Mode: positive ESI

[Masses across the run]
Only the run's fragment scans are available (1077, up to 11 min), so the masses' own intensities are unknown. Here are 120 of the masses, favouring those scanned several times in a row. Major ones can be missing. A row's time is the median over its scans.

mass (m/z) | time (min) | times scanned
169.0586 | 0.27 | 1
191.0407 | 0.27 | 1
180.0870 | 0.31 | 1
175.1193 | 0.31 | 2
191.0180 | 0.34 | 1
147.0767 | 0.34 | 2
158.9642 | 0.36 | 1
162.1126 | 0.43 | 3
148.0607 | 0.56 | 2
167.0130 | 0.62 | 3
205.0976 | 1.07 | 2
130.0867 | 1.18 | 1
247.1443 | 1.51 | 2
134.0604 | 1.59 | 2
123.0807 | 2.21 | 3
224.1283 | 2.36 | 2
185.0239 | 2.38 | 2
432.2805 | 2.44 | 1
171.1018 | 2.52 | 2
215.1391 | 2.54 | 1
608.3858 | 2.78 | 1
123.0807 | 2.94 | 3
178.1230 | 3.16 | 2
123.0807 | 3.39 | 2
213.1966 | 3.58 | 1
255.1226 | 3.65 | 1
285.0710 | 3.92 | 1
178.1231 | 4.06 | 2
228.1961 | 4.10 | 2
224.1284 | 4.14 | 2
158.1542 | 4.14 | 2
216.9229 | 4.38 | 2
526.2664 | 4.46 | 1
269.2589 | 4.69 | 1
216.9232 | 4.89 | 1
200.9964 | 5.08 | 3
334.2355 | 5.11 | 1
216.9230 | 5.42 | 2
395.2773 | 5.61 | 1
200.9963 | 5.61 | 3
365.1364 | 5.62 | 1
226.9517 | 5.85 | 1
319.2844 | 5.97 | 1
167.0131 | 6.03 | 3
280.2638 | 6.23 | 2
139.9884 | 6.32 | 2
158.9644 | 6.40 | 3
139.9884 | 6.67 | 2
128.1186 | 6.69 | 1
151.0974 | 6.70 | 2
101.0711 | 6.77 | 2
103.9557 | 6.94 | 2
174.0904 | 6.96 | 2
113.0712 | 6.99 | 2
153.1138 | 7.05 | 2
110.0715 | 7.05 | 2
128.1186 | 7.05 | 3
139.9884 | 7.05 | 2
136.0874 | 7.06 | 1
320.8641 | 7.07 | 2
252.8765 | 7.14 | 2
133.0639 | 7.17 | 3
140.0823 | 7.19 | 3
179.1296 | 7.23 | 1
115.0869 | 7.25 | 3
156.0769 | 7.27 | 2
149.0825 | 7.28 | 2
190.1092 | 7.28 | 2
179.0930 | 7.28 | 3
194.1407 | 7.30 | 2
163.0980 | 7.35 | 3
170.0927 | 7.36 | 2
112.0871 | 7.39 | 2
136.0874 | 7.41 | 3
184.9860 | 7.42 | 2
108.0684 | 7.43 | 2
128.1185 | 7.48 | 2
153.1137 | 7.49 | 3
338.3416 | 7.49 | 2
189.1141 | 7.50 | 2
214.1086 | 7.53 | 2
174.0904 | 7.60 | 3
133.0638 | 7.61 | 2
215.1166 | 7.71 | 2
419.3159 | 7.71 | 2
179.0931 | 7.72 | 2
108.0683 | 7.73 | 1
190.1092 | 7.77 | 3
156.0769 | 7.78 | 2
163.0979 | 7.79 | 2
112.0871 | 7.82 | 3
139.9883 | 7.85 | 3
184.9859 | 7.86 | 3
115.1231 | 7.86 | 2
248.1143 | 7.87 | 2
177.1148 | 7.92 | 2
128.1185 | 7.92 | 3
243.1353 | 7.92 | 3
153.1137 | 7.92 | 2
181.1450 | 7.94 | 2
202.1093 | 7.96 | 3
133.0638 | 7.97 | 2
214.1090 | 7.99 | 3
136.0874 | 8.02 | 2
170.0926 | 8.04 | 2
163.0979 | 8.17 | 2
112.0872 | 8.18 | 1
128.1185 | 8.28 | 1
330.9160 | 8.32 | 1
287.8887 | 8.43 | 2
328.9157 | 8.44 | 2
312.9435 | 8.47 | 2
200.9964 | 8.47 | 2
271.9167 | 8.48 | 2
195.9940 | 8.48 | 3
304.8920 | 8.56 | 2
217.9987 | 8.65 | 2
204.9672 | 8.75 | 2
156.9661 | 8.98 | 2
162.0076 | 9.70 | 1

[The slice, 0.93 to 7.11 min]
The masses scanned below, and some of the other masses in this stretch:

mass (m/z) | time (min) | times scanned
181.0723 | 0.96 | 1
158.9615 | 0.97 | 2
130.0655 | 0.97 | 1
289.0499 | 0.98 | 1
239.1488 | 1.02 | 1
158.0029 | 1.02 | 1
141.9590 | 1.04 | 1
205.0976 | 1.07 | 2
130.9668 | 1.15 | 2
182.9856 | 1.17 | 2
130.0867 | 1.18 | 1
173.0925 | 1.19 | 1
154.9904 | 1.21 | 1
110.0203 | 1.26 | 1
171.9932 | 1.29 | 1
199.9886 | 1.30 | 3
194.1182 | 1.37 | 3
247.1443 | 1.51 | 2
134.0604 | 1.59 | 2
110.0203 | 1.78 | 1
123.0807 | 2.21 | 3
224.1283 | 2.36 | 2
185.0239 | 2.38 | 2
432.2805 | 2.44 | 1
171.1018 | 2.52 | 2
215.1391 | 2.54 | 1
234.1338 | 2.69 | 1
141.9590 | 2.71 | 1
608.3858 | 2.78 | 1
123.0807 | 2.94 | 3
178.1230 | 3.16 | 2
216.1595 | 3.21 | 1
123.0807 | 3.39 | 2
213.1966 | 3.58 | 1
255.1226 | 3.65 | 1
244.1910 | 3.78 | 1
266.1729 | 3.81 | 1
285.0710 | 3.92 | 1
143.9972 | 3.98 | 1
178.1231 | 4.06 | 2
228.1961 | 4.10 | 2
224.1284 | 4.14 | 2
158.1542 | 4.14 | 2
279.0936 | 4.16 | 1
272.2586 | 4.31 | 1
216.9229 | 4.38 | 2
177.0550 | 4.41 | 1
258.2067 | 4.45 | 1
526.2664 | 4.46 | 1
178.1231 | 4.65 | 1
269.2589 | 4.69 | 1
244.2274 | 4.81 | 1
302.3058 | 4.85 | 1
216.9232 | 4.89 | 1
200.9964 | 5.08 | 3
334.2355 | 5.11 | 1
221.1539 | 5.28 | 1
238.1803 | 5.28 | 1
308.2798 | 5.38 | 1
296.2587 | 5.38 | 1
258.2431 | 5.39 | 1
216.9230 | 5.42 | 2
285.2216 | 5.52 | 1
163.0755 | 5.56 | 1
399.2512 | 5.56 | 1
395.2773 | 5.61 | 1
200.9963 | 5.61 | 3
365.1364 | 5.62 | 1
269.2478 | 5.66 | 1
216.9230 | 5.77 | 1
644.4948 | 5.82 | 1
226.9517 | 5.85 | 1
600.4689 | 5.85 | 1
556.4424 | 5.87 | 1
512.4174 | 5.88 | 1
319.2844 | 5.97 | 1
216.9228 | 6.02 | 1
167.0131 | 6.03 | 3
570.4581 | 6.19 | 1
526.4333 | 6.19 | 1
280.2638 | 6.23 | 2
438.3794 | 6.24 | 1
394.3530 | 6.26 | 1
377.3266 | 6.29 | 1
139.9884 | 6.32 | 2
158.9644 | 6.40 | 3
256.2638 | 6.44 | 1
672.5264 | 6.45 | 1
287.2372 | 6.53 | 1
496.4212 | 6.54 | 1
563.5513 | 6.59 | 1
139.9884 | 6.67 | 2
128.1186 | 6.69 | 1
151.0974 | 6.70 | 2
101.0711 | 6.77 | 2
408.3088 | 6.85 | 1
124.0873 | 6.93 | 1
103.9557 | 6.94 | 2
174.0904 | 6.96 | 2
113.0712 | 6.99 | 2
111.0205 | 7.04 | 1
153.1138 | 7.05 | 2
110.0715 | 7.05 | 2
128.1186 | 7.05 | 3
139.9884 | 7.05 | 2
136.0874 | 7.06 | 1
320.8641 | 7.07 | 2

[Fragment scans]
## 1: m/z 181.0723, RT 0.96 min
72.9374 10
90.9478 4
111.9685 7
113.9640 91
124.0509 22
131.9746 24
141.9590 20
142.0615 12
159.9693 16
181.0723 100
Ion formula C7H9N4O2+; adduct and structure open. Some main peaks are unassigned, so the spectrum may be mixed.

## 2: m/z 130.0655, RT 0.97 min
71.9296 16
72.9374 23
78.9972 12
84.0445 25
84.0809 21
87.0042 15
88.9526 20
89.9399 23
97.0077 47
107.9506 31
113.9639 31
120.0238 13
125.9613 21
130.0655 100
Best ion formula, uncertain: C9H8N+. This spectrum alone may not be enough to confirm it. Some main peaks are unassigned, so the spectrum may be mixed.

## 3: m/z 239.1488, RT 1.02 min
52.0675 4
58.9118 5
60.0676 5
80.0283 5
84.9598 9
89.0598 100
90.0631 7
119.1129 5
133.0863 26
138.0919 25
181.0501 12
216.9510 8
Tentatively pentaethylene glycol, OCCOCCOCCOCCOCCO (C10H22O6, [M+H]+). Estimated probability 0.61.
Possible structures for C10H22O6 [M+H]+ (probability): pentaethylene glycol, OCCOCCOCCOCCOCCO (0.61) | other (0.39)
Peak formulas, by exact mass: 133.0863: C6H13O3+ | 89.0598: C4H9O2+

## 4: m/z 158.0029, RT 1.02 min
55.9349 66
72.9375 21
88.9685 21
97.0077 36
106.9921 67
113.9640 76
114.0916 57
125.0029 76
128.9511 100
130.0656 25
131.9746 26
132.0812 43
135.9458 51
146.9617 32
Reads as inorganic or metal-containing ion. Estimated probability 0.80.

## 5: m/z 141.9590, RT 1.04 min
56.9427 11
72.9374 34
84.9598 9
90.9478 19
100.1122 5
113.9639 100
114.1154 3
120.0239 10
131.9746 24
Reads as inorganic or metal-containing ion. Estimated probability 0.80.

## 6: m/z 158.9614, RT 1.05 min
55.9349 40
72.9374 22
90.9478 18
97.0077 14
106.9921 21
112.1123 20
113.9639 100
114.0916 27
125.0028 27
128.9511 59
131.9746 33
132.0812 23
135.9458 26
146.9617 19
Reads as salt cluster ion. Estimated probability 0.80.

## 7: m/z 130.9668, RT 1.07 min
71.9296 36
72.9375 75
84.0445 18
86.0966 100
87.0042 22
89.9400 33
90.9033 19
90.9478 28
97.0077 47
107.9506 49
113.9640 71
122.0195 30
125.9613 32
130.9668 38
Probably not a sample metabolite as such: iron adduct ion, FeC2H5NO2+. Estimated probability 0.97.

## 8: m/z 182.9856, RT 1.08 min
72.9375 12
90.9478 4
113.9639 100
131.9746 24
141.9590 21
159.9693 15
Reads as inorganic or metal-containing ion. Estimated probability 0.80.

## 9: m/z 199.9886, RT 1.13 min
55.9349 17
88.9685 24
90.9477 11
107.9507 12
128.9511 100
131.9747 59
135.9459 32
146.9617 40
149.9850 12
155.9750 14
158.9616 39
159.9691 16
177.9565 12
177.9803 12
Reads as inorganic or metal-containing ion. Estimated probability 0.80.

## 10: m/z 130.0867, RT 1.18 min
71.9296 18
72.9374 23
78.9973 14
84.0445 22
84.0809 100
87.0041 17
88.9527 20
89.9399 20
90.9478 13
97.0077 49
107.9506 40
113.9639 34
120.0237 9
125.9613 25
Ion formula C6H12NO2+; adduct and structure open. Some main peaks are unassigned, so the spectrum may be mixed.

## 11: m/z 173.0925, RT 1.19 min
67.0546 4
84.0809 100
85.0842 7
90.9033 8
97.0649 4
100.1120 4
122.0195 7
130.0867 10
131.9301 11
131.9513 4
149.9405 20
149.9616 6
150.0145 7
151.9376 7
C7H13N2O3+; most likely C7H12N2O3 as [M+H]+. No structure assigned. Estimated probability 0.84.
Possible structures for C7H12N2O3 [M+H]+ (probability): 1-(carbamoylamino)cyclopentane-1-carboxylic acid, NC(=O)NC1(C(=O)O)CCCC1 (0.18) | other (0.82)
Peak formulas, by exact mass: 130.0867: C6H12NO2+ loss of HNCO | 84.0809: C5H10N+ loss of C2H3NO3

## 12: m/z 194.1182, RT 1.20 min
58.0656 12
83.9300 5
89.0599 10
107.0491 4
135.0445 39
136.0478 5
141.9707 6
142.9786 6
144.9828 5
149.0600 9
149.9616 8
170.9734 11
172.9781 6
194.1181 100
Best ion formula, uncertain: C11H16NO2+. Estimated probability 0.66.
Possible structures for C11H16NO2 [M]+ (probability): (3-carboxyphenyl)methyl-trimethylazanium, C[N+](C)(C)Cc1cccc(C(=O)O)c1 (0.47) | (4-carboxyphenyl)methyl-trimethylazanium, C[N+](C)(C)Cc1ccc(C(=O)O)cc1 (0.05) | other (0.48)
Peak formulas, by exact mass: 194.1181: C11H16NO2+ precursor | 149.0600: C9H9O2+ loss of C2H7N | 135.0445: C8H7O2+ loss of C3H9N | 107.0491: C7H7O+ loss of C4H9NO | 58.0656: C3H8N+

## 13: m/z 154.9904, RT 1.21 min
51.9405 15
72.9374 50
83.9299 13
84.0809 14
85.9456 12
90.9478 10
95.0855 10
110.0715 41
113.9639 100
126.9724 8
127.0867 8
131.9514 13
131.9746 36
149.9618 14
Reads as inorganic or metal-containing ion. Estimated probability 0.80.

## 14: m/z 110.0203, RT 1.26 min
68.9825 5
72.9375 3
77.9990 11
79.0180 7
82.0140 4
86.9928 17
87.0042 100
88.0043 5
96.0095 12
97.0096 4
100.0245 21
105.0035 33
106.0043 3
Reads as inorganic or metal-containing ion. Estimated probability 0.65.

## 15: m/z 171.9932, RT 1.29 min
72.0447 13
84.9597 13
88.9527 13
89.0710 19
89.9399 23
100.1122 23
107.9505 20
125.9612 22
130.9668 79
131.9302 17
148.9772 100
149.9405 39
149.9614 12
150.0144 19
Reads as inorganic or metal-containing ion. Estimated probability 0.80.

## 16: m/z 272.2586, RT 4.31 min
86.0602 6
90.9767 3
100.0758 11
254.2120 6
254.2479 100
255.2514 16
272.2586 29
C16H34NO2+; most likely C16H33NO2 as [M+H]+. No structure assigned. Estimated probability 0.80.
Possible structures for C16H33NO2 [M+H]+ (probability): CCCCCCCCCCCCN1CCOC(O)C1 (in silico) (0.11) | other (0.89)
Peak formulas, by exact mass: 272.2586: C16H34NO2+ precursor | 254.2479: C16H32NO+ loss of H2O | 100.0758: C5H10NO+ | 86.0602: C4H8NO+

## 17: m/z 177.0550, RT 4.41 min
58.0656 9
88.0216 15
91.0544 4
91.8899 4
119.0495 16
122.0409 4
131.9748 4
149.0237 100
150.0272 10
Ion formula C10H9O3+; adduct and structure open. May be an in-source fragment. Estimated probability 0.96.
Peak formulas, by exact mass: 149.0237: C8H5O3+ loss of C2H4 | 119.0495: C8H7O+ loss of C2H2O2

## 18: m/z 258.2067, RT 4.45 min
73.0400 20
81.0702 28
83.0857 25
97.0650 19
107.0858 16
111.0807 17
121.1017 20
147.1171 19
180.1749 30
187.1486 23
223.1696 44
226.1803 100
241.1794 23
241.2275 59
Ion formula C14H28NO3+; adduct and structure open. Estimated probability 0.93.
Peak formulas, by exact mass: 241.1794: C14H25O3+ loss of NH3 | 226.1803: C13H24NO2+ loss of CH4O | 223.1696: C14H23O2+ loss of H2O + NH3 | 187.1486: C14H19+ | 180.1749: C12H22N+ loss of C2H6O3 | 147.1171: C11H15+ | 121.1017: C9H13+ | 111.0807: C7H11O+ | 107.0858: C8H11+ | 97.0650: C6H9O+ | 83.0857: C6H11+ | 81.0702: C6H9+

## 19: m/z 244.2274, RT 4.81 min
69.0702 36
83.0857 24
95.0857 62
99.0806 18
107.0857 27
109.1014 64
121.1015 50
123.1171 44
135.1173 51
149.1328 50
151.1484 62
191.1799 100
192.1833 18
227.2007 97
Ion formula C14H30NO2+; adduct and structure open. Estimated probability 1.00.
Peak formulas, by exact mass: 227.2007: C14H27O2+ loss of NH3 | 191.1799: C14H23+ loss of 2 H2O + NH3 | 151.1484: C11H19+ | 149.1328: C11H17+ | 123.1171: C9H15+ | 121.1015: C9H13+ | 109.1014: C8H13+ | 107.0857: C8H11+ | 99.0806: C6H11O+ | 95.0857: C7H11+ | 83.0857: C6H11+ | 69.0702: C5H9+

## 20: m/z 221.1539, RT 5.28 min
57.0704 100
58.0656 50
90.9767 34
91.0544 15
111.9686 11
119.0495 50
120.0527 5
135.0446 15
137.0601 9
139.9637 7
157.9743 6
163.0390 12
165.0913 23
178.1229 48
[M+H]+ of C14H20O2, probably 2,6-Di-tert-butyl-1,4-benzoquinone, CC(C)(C)C1=CC(=O)C=C(C(C)(C)C)C1=O. Estimated probability 0.82.
Possible structures for C14H20O2 [M+H]+ (probability): 2,6-Di-tert-butyl-1,4-benzoquinone, CC(C)(C)C1=CC(=O)C=C(C(C)(C)C)C1=O (0.82) | CC(C)(C)C1=CC(=O)C(C(C)(C)C)=CC1=O (0.07) | other (0.11)
Peak formulas, by exact mass: 165.0913: C10H13O2+ loss of C4H8 | 137.0601: C8H9O2+ loss of C6H12 | 135.0446: C8H7O2+ loss of C6H14 | 119.0495: C8H7O+ | 91.0544: C7H7+ | 57.0704: C4H9+

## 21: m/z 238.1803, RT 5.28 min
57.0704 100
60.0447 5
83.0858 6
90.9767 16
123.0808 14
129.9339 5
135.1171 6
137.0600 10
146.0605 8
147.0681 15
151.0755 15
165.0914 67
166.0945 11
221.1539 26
Comes out with scan 20, and together they fit one molecule, C14H20O2, as [M+H]+ there and [M+NH4]+ here. The ion is then C14H24NO2+.
Peak formulas, by exact mass: 221.1539: C14H21O2+ loss of NH3 | 165.0914: C10H13O2+ loss of C4H11N | 151.0755: C9H11O2+ loss of C5H13N | 137.0600: C8H9O2+ | 135.1171: C10H15+ | 123.0808: C8H11O+ | 83.0858: C6H11+ | 57.0704: C4H9+

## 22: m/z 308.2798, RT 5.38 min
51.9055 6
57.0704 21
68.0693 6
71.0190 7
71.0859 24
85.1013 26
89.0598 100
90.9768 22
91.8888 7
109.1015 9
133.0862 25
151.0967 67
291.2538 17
C16H38NO4+; most likely C16H34O4 as [M+NH4]+. No structure assigned. Estimated probability 0.97.
Possible structures for C16H34O4 [M+NH4]+ (probability): 2-[2-(2-decoxyethoxy)ethoxy]ethanol, CCCCCCCCCCOCCOCCOCCO (0.49) | 2-[2-[2-(8-methylnonoxy)ethoxy]ethoxy]ethanol, CC(C)CCCCCCCOCCOCCOCCO (0.14) | 2-[2-[2-(3-methylnonoxy)ethoxy]ethoxy]ethanol, CCCCCCC(C)CCOCCOCCOCCO (0.06) | 2-[2-[2-(7-methylnonoxy)ethoxy]ethoxy]ethanol, CCC(C)CCCCCCOCCOCCOCCO (0.04) | other (0.27)
Peak formulas, by exact mass: 291.2538: C16H35O4+ loss of NH3 | 151.0967: C6H15O4+ | 109.1015: C8H13+ | 85.1013: C6H13+ | 71.0859: C5H11+ | 57.0704: C4H9+

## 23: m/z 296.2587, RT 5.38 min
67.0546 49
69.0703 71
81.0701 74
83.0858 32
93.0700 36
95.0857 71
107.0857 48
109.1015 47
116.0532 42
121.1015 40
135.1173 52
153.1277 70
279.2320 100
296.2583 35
Ion formula C18H34NO2+; adduct and structure open. Estimated probability 0.98.
Peak formulas, by exact mass: 296.2583: C18H34NO2+ precursor | 279.2320: C18H31O2+ loss of NH3 | 153.1277: C10H17O+ | 135.1173: C10H15+ | 121.1015: C9H13+ | 109.1015: C8H13+ | 107.0857: C8H11+ | 95.0857: C7H11+ | 93.0700: C7H9+ | 83.0858: C6H11+ | 81.0701: C6H9+ | 69.0703: C5H9+ | 67.0546: C5H7+

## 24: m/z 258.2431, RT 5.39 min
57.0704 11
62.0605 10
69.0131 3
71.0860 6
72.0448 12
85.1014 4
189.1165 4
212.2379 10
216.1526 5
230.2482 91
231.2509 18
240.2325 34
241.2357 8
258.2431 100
C15H32NO2+; most likely C15H31NO2 as [M+H]+. No structure assigned. Estimated probability 0.92.
Possible structures for C15H31NO2 [M+H]+ (probability): CCCCCCCCCCCCN(C=O)CCO (in silico) (0.20) | other (0.80)
Peak formulas, by exact mass: 258.2431: C15H32NO2+ precursor | 240.2325: C15H30NO+ loss of H2O | 230.2482: C14H32NO+ loss of CO | 212.2379: C14H30N+ loss of CH2O2 | 85.1014: C6H13+ | 72.0448: C3H6NO+ | 71.0860: C5H11+ | 62.0605: C2H8NO+ | 57.0704: C4H9+

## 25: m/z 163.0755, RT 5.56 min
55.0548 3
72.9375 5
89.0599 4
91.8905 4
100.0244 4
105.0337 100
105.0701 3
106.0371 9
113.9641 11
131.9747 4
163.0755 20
Ion formula C10H11O2+; adduct and structure open. May be an in-source fragment. Estimated probability 1.00.
Peak formulas, by exact mass: 163.0755: C10H11O2+ precursor | 105.0337: C7H5O+ loss of C3H6O

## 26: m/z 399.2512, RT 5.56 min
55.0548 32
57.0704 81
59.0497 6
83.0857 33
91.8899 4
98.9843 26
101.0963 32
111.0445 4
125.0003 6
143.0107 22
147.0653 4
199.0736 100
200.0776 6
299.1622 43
[M+H]+ of C18H39O7P: Tri(butoxyethyl)phosphate, CCCCOCCOP(=O)(OCCOCCCC)OCCOCCCC. Estimated probability 0.96.
Possible structures for C18H39O7P [M+H]+ (probability): Tri(butoxyethyl)phosphate, CCCCOCCOP(=O)(OCCOCCCC)OCCOCCCC (0.96) | other (0.04)
Peak formulas, by exact mass: 299.1622: C12H28O6P+ | 199.0736: C6H16O5P+ | 143.0107: C2H8O5P+ | 125.0003: C2H6O4P+ | 101.0963: C6H13O+ | 98.9843: H4O4P+ | 83.0857: C6H11+ | 59.0497: C3H7O+ | 57.0704: C4H9+ | 55.0548: C4H7+

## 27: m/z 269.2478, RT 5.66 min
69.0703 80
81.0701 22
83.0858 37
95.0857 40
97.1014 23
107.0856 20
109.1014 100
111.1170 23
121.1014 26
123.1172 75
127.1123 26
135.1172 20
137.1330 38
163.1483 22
C17H33O2+; most likely C17H32O2 as [M+H]+. No structure assigned. Estimated probability 0.86.
Possible structures for C17H32O2 [M+H]+ (probability): CC(O)CC1C(C)(O)CCC2C(C)(C)CCCC21C (0.16) | other (0.84)
Peak formulas, by exact mass: 137.1330: C10H17+ | 135.1172: C10H15+ | 127.1123: C8H15O+ | 123.1172: C9H15+ | 121.1014: C9H13+ | 111.1170: C8H15+ | 109.1014: C8H13+ | 107.0856: C8H11+ | 97.1014: C7H13+ | 95.0857: C7H11+ | 83.0858: C6H11+ | 81.0701: C6H9+ | 69.0703: C5H9+

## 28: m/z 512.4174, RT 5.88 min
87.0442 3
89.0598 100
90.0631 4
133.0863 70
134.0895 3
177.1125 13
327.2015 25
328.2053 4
C26H58NO8+; most likely C26H54O8 as [M+NH4]+. No structure assigned. Estimated probability 0.96.
Peak formulas, by exact mass: 327.2015: C14H31O8+ | 177.1125: C8H17O4+ | 133.0863: C6H13O3+ | 89.0598: C4H9O2+

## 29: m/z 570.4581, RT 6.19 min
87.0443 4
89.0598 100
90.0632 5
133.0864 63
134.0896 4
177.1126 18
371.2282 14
C29H64NO9+; most likely C29H60O9 as [M+NH4]+. No structure assigned. Estimated probability 0.96.
Possible structures for C29H60O9 [M+NH4]+ (probability): CCCCCCCCCCCC(C)OCCOCCOCCOCCOCCOCCOCCOCCO (0.26) | CCCCCCCCCCCCCOCCOCCOCCOCCOCCOCCOCCOCCO (0.14) | CCCCCCCCCCC(CC)OCCOCCOCCOCCOCCOCCOCCOCCO (in silico) (0.04) | CCCCCCC(CCCCCC)OCCOCCOCCOCCOCCOCCOCCOCCO (in silico) (0.03) | other (0.53)
Peak formulas, by exact mass: 371.2282: C16H35O9+ | 177.1126: C8H17O4+ | 133.0864: C6H13O3+ | 89.0598: C4H9O2+ | 87.0443: C4H7O2+

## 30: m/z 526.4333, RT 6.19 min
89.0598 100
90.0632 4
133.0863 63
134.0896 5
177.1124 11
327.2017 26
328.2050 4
C27H60NO8+; most likely C27H56O8 as [M+NH4]+. No structure assigned. Estimated probability 0.99.
Possible structures for C27H56O8 [M+NH4]+ (probability): CCCCCCCCCCCCCOCCOCCOCCOCCOCCOCCOCCO (0.19) | CCCCCCCCCCCC(C)OCCOCCOCCOCCOCCOCCOCCO (in silico) (0.10) | other (0.71)
Peak formulas, by exact mass: 327.2017: C14H31O8+

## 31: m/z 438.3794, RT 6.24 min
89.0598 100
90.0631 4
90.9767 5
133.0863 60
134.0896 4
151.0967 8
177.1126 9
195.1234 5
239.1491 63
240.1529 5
C23H52NO6+; most likely C23H48O6 as [M+NH4]+. No structure assigned. Estimated probability 0.90.
Possible structures for C23H48O6 [M+NH4]+ (probability): 2-[2-[2-[2-(2-tridecoxyethoxy)ethoxy]ethoxy]ethoxy]ethanol, CCCCCCCCCCCCCOCCOCCOCCOCCOCCO (0.13) | CCCCCCCCCCCC(C)OCCOCCOCCOCCOCCO (in silico) (0.08) | CCCCCCCC(CCCCC)OCCOCCOCCOCCOCCO (0.03) | other (0.76)
Peak formulas, by exact mass: 239.1491: C10H23O6+ | 195.1234: C8H19O5+ | 151.0967: C6H15O4+

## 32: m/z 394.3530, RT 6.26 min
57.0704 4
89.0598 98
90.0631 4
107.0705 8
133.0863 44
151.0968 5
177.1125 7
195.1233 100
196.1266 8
C21H48NO5+; most likely C21H44O5 as [M+NH4]+. No structure assigned. Estimated probability 0.98. Likely class: Organooxygen compounds.
Possible structures for C21H44O5 [M+NH4]+ (probability): 2-[2-[2-(2-tridecoxyethoxy)ethoxy]ethoxy]ethanol, CCCCCCCCCCCCCOCCOCCOCCOCCO (0.13) | 2-[2-[2-(2-tridecan-7-yloxyethoxy)ethoxy]ethoxy]ethanol, CCCCCCC(CCCCCC)OCCOCCOCCOCCO (0.06) | CCCCCCCCCCCC(C)OCCOCCOCCOCCO (in silico) (0.04) | other (0.77)
Peak formulas, by exact mass: 195.1233: C8H19O5+ | 151.0968: C6H15O4+ | 107.0705: C4H11O3+

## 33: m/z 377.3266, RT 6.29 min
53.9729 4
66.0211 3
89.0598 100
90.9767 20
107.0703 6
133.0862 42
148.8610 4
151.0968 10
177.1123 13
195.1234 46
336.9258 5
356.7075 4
Elutes with scan 32, and the two masses fit one molecule, C21H44O5, as [M+NH4]+ there and [M+H]+ here. The ion is then C21H45O5+.
Possible structures for C21H44O5 [M+H]+ (probability): 2-[2-[2-(2-tridecoxyethoxy)ethoxy]ethoxy]ethanol, CCCCCCCCCCCCCOCCOCCOCCOCCO (0.46) | 2-[2-[2-[2-(11-methyldodecoxy)ethoxy]ethoxy]ethoxy]ethanol, CC(C)CCCCCCCCCCOCCOCCOCCOCCO (0.03) | other (0.51)
Peak formulas, by exact mass: 195.1234: C8H19O5+ | 151.0968: C6H15O4+ | 107.0703: C4H11O3+

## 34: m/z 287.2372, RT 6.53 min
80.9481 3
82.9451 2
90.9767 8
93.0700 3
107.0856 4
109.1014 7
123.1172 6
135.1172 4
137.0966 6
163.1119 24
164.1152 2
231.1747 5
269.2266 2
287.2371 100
C20H31O+; most likely C20H30O as [M+H]+. No structure assigned. Estimated probability 0.90.
Peak formulas, by exact mass: 287.2371: C20H31O+ precursor | 269.2266: C20H29+ loss of H2O | 231.1747: C16H23O+ loss of C4H8 | 163.1119: C11H15O+ | 137.0966: C9H13O+ | 135.1172: C10H15+ | 123.1172: C9H15+ | 109.1014: C8H13+ | 107.0856: C8H11+ | 93.0700: C7H9+

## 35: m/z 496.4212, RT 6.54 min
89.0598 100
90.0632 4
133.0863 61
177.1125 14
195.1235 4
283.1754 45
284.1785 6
C26H58NO7+; most likely C26H54O7 as [M+NH4]+. No structure assigned. Estimated probability 0.91. Likely class: Organooxygen compounds.
Peak formulas, by exact mass: 283.1754: C12H27O7+

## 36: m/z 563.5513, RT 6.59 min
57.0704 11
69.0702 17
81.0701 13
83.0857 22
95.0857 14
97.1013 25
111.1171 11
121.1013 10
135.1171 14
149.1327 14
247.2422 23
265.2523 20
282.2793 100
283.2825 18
Ion formula C36H71N2O2+; adduct and structure open. Estimated probability 1.00.
Peak formulas, by exact mass: 282.2793: C18H36NO+ | 265.2523: C18H33O+ | 247.2422: C18H31+ | 149.1327: C11H17+ | 135.1171: C10H15+ | 121.1013: C9H13+ | 111.1171: C8H15+ | 97.1013: C7H13+ | 95.0857: C7H11+ | 83.0857: C6H11+ | 81.0701: C6H9+ | 69.0702: C5H9+ | 57.0704: C4H9+

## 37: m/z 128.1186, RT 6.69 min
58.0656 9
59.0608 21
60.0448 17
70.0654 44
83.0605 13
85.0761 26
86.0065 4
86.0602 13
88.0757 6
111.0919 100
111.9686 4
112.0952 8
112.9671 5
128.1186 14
Ion formula C6H14N3+; adduct and structure open. Estimated probability 1.00.
Possible structures for C6H13N3 [M+H]+ (probability): 2-(2-methyl-4,5-dihydroimidazol-1-yl)ethanamine, CC1=NCCN1CCN (0.10) | other (0.90)
Peak formulas, by exact mass: 128.1186: C6H14N3+ precursor | 111.0919: C6H11N2+ loss of NH3 | 85.0761: C4H9N2+ loss of C2H5N | 83.0605: C4H7N2+ loss of C2H7N | 70.0654: C4H8N+ loss of C2H6N2 | 59.0608: C2H7N2+ loss of C4H7N | 58.0656: C3H8N+ loss of C3H6N2

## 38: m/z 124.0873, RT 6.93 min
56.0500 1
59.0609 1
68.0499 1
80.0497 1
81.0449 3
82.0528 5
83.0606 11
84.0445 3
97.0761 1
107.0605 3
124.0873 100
Ion formula C6H10N3+; adduct and structure open. Estimated probability 1.00.
Peak formulas, by exact mass: 124.0873: C6H10N3+ precursor | 107.0605: C6H7N2+ loss of NH3 | 97.0761: C5H9N2+ loss of HCN | 83.0606: C4H7N2+ loss of C2H3N | 81.0449: C4H5N2+ loss of C2H5N | 80.0497: C5H6N+ loss of CH4N2 | 68.0499: C4H6N+ loss of C2H4N2 | 59.0609: C2H7N2+ loss of C4H3N | 56.0500: C3H6N+ loss of C3H4N2

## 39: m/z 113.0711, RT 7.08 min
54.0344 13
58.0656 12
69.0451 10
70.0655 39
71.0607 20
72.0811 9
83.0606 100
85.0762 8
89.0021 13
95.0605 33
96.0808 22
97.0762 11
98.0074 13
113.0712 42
C5H9N2O+; most likely C5H8N2O as [M+H]+. No structure assigned. Estimated probability 0.77.
Peak formulas, by exact mass: 113.0712: C5H9N2O+ precursor | 95.0605: C5H7N2+ loss of H2O | 85.0762: C4H9N2+ loss of CO | 83.0606: C4H7N2+ loss of CH2O | 71.0607: C3H7N2+ loss of C2H2O | 70.0655: C4H8N+ loss of HNCO | 69.0451: C3H5N2+ loss of C2H4O | 58.0656: C3H8N+ loss of C2HNO | 54.0344: C3H4N+ loss of C2H5NO

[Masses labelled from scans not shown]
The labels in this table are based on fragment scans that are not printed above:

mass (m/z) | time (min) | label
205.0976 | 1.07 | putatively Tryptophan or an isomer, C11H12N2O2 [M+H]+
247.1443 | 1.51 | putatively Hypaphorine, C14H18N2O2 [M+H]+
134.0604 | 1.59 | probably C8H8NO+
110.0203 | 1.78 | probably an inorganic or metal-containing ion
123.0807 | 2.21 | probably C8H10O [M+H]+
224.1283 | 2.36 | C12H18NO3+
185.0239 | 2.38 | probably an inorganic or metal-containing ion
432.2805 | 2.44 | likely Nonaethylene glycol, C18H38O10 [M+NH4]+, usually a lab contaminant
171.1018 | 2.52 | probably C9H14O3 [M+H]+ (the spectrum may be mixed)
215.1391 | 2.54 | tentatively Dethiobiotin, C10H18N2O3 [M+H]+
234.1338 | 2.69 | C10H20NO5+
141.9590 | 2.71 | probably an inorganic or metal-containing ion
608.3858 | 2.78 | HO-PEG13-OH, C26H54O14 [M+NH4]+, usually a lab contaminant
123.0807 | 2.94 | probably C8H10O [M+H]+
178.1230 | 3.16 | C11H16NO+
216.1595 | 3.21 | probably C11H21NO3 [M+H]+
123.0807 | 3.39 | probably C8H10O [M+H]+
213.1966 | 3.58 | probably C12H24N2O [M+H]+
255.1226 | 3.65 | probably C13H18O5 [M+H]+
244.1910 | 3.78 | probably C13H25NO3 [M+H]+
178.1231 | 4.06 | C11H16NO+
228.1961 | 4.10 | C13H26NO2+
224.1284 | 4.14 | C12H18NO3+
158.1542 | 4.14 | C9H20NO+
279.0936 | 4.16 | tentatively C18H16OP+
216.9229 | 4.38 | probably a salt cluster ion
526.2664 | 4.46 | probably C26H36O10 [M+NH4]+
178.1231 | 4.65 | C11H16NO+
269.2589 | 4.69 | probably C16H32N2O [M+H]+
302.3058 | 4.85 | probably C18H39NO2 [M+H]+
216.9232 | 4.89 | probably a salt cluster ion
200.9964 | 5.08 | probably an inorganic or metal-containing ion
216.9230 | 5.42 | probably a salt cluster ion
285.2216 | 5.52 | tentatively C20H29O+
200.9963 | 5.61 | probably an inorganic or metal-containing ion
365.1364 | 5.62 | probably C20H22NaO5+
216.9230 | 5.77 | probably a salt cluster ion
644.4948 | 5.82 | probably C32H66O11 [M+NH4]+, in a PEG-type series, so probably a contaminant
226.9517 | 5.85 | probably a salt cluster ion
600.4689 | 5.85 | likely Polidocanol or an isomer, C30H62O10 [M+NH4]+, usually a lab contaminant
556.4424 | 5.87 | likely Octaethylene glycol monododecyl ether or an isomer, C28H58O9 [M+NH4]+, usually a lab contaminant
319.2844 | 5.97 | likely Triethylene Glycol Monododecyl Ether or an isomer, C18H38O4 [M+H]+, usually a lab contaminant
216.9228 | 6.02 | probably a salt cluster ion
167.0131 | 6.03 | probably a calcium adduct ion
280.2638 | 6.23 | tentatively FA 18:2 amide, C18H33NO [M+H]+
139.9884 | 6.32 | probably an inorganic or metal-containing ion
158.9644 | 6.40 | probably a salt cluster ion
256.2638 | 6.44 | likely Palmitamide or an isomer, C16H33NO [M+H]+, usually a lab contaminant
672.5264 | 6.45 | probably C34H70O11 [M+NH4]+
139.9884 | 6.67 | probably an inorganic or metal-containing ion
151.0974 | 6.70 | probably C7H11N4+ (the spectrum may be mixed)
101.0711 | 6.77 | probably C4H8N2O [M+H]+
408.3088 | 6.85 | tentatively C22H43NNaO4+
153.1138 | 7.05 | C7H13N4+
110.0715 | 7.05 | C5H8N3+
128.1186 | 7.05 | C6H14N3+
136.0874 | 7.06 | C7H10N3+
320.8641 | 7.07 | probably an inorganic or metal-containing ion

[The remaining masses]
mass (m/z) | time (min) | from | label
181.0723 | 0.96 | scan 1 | probably C7H9N4O2+ (the spectrum may be mixed)
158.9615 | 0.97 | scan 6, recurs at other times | probably a salt cluster ion (perhaps background, or a peak's tail)
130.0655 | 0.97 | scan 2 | tentatively C9H8N+ (the spectrum may be mixed)
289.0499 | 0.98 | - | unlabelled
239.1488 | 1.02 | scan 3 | tentatively pentaethylene glycol, C10H22O6 [M+H]+, usually a lab contaminant
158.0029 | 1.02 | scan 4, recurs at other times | probably an inorganic or metal-containing ion (perhaps background, or a peak's tail)
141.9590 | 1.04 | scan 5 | probably an inorganic or metal-containing ion
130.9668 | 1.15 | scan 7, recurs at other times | probably an iron adduct ion (perhaps background, or a peak's tail)
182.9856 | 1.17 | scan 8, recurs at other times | probably an inorganic or metal-containing ion (perhaps background, or a peak's tail)
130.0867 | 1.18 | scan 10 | probably C6H12NO2+ (the spectrum may be mixed)
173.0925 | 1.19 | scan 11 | probably C7H12N2O3 [M+H]+
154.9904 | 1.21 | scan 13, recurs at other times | probably an inorganic or metal-containing ion (perhaps background, or a peak's tail)
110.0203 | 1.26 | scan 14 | probably an inorganic or metal-containing ion
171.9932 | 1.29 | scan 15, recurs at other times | probably an inorganic or metal-containing ion (perhaps background, or a peak's tail)
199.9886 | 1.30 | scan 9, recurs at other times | probably an inorganic or metal-containing ion (perhaps background, or a peak's tail)
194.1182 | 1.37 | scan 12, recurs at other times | tentatively C11H16NO2+ (perhaps background, or a peak's tail)
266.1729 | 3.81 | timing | probably [M+Na]+ of the molecule that gives 244.1910 (C13H25NO3)
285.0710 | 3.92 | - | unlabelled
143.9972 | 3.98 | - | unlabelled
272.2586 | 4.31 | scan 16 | probably C16H33NO2 [M+H]+
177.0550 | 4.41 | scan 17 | probably C10H9O3+
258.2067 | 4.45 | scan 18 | C14H28NO3+
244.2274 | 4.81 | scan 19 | C14H30NO2+
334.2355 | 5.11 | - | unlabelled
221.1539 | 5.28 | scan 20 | likely 2,6-Di-tert-butyl-1,4-benzoquinone, C14H20O2 [M+H]+, usually a lab contaminant
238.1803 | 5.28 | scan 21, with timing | probably [M+NH4]+ of the molecule that gives 221.1539 (likely 2,6-Di-tert-butyl-1,4-benzoquinone), usually a lab contaminant
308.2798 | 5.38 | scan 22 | probably C16H34O4 [M+NH4]+
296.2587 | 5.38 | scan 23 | C18H34NO2+
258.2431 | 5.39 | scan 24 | probably C15H31NO2 [M+H]+
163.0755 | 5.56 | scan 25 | C10H11O2+
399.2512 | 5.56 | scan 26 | Tri(butoxyethyl)phosphate, C18H39O7P [M+H]+, usually a lab contaminant
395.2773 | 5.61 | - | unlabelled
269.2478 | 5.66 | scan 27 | probably C17H32O2 [M+H]+
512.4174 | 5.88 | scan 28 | probably C26H54O8 [M+NH4]+, in a PEG-type series, so probably a contaminant
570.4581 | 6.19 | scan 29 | probably C29H60O9 [M+NH4]+, in a PEG-type series, so probably a contaminant
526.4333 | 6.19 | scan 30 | probably C27H56O8 [M+NH4]+, in a PEG-type series, so probably a contaminant
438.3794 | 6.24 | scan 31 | probably C23H48O6 [M+NH4]+, in a PEG-type series, so probably a contaminant
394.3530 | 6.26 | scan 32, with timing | probably [M+NH4]+ of the molecule that gives 377.3266 (C21H44O5)
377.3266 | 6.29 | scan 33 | probably C21H44O5 [M+H]+
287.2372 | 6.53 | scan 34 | probably C20H30O [M+H]+
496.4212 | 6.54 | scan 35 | probably C26H54O7 [M+NH4]+, in a PEG-type series, so probably a contaminant
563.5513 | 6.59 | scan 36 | C36H71N2O2+
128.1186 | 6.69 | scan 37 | C6H14N3+
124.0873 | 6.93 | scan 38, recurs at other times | C6H10N3+ (perhaps background, or a peak's tail)
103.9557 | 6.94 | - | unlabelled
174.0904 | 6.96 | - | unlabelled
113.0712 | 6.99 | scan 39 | probably C5H8N2O [M+H]+
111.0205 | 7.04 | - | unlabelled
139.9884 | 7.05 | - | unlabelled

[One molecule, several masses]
- At 3.78 min, 2 masses probably come from one molecule, C13H25NO3: 244.1910 [M+H]+ and 266.1729 [M+Na]+.
- At 5.28 min, 2 masses probably come from one molecule, likely 2,6-Di-tert-butyl-1,4-benzoquinone (C14H20O2), usually a lab contaminant: 221.1539 [M+H]+ and 238.1803 [M+NH4]+.
- At 6.29 min, 2 masses probably come from one molecule, C21H44O5: 377.3266 [M+H]+ and 394.3530 [M+NH4]+.